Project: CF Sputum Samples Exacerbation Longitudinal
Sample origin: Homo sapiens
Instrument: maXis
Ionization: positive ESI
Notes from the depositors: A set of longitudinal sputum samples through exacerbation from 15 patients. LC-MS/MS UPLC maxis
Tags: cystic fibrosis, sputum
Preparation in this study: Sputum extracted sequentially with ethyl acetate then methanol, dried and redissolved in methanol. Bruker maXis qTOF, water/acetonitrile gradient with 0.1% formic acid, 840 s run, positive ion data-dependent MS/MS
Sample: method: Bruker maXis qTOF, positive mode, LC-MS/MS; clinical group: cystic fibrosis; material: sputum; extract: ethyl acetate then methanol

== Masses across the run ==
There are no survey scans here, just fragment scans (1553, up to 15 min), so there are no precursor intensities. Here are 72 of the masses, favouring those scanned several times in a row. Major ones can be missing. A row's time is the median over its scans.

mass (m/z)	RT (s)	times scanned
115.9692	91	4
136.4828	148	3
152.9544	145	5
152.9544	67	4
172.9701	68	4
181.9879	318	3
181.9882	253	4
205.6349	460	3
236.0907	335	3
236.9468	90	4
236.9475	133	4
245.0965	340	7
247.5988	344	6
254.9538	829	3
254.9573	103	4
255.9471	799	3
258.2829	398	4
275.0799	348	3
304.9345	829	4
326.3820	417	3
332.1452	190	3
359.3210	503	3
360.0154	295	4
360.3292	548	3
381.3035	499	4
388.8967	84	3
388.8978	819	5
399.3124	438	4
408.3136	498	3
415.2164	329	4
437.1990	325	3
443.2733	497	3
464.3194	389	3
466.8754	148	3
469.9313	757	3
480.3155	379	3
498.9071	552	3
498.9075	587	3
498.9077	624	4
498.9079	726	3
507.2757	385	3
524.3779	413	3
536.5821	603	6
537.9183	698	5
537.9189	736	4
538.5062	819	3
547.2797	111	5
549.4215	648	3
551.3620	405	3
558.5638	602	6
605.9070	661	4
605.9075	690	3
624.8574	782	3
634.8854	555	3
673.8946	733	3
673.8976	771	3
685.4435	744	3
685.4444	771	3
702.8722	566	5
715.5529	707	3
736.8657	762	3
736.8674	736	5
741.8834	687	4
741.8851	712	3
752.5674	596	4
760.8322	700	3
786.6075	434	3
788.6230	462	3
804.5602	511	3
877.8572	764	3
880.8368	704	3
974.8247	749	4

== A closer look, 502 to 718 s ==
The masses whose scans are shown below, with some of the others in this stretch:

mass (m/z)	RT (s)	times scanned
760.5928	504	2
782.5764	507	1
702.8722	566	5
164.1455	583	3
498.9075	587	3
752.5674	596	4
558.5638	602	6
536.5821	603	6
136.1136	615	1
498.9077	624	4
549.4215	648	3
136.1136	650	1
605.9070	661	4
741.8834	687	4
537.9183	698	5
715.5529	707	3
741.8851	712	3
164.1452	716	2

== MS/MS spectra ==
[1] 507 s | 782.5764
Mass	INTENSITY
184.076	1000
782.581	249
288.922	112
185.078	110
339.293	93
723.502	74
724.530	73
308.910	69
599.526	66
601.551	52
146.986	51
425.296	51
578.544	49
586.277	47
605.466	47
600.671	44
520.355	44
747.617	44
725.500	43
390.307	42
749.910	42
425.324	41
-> Ion formula C42H82NNaO8P+; adduct and structure open. Another ion of the same compound would help confirm this.

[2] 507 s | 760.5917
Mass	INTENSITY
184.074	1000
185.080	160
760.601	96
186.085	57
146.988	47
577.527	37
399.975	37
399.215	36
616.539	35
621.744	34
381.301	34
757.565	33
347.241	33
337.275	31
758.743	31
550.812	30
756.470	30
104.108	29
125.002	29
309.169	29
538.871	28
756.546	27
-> Lipid PC 34:1 (C42H82NO8P, [M+H]+); chains and positions are not fixed.

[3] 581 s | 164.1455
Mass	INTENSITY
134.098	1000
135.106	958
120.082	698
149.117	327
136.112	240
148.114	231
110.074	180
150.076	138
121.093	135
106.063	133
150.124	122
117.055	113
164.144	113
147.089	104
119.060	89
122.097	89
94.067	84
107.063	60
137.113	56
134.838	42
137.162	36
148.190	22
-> Ion C11H18N+, likely [M+H]+ of C11H17N; structure open. Likely class: Pyridines and derivatives.

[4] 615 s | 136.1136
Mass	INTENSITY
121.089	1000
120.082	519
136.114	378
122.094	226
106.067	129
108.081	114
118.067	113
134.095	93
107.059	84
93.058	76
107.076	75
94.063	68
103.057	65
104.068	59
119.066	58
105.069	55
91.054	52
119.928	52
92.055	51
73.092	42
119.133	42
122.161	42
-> Ion formula C9H14N+; adduct and structure open.

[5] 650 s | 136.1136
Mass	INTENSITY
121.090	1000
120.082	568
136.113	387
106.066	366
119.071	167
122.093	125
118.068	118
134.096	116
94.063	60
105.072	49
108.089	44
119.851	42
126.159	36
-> Ion formula C9H14N+; adduct and structure open. Likely class: Pyridines and derivatives.

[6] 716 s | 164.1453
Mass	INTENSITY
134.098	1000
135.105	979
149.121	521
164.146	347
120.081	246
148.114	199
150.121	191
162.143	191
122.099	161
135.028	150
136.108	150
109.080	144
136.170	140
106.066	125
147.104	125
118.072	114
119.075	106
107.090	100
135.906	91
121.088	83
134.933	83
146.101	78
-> Ion C11H18N+, likely [M+H]+ of C11H17N; structure open.

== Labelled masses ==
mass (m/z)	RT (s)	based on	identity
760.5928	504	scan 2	PC 34:1, C42H82NO8P [M+H]+
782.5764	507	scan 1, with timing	probably [M+Na]+ of the molecule that gives 760.5928 (PC 34:1)
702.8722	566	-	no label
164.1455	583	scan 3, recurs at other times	probably C11H17N [M+H]+ (perhaps background, or a peak's tail)
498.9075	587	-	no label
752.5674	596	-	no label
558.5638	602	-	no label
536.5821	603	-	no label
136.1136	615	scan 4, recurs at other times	C9H14N+ (perhaps background, or a peak's tail)
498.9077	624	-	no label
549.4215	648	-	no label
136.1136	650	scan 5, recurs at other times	C9H14N+ (perhaps background, or a peak's tail)
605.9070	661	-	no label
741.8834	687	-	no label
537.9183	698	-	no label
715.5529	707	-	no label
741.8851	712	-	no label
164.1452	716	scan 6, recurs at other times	probably C11H17N [M+H]+ (perhaps background, or a peak's tail)

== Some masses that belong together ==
- At 504 s, 2 masses probably come from one molecule, PC 34:1 (C42H82NO8P): 760.5928 [M+H]+ and 782.5764 [M+Na]+.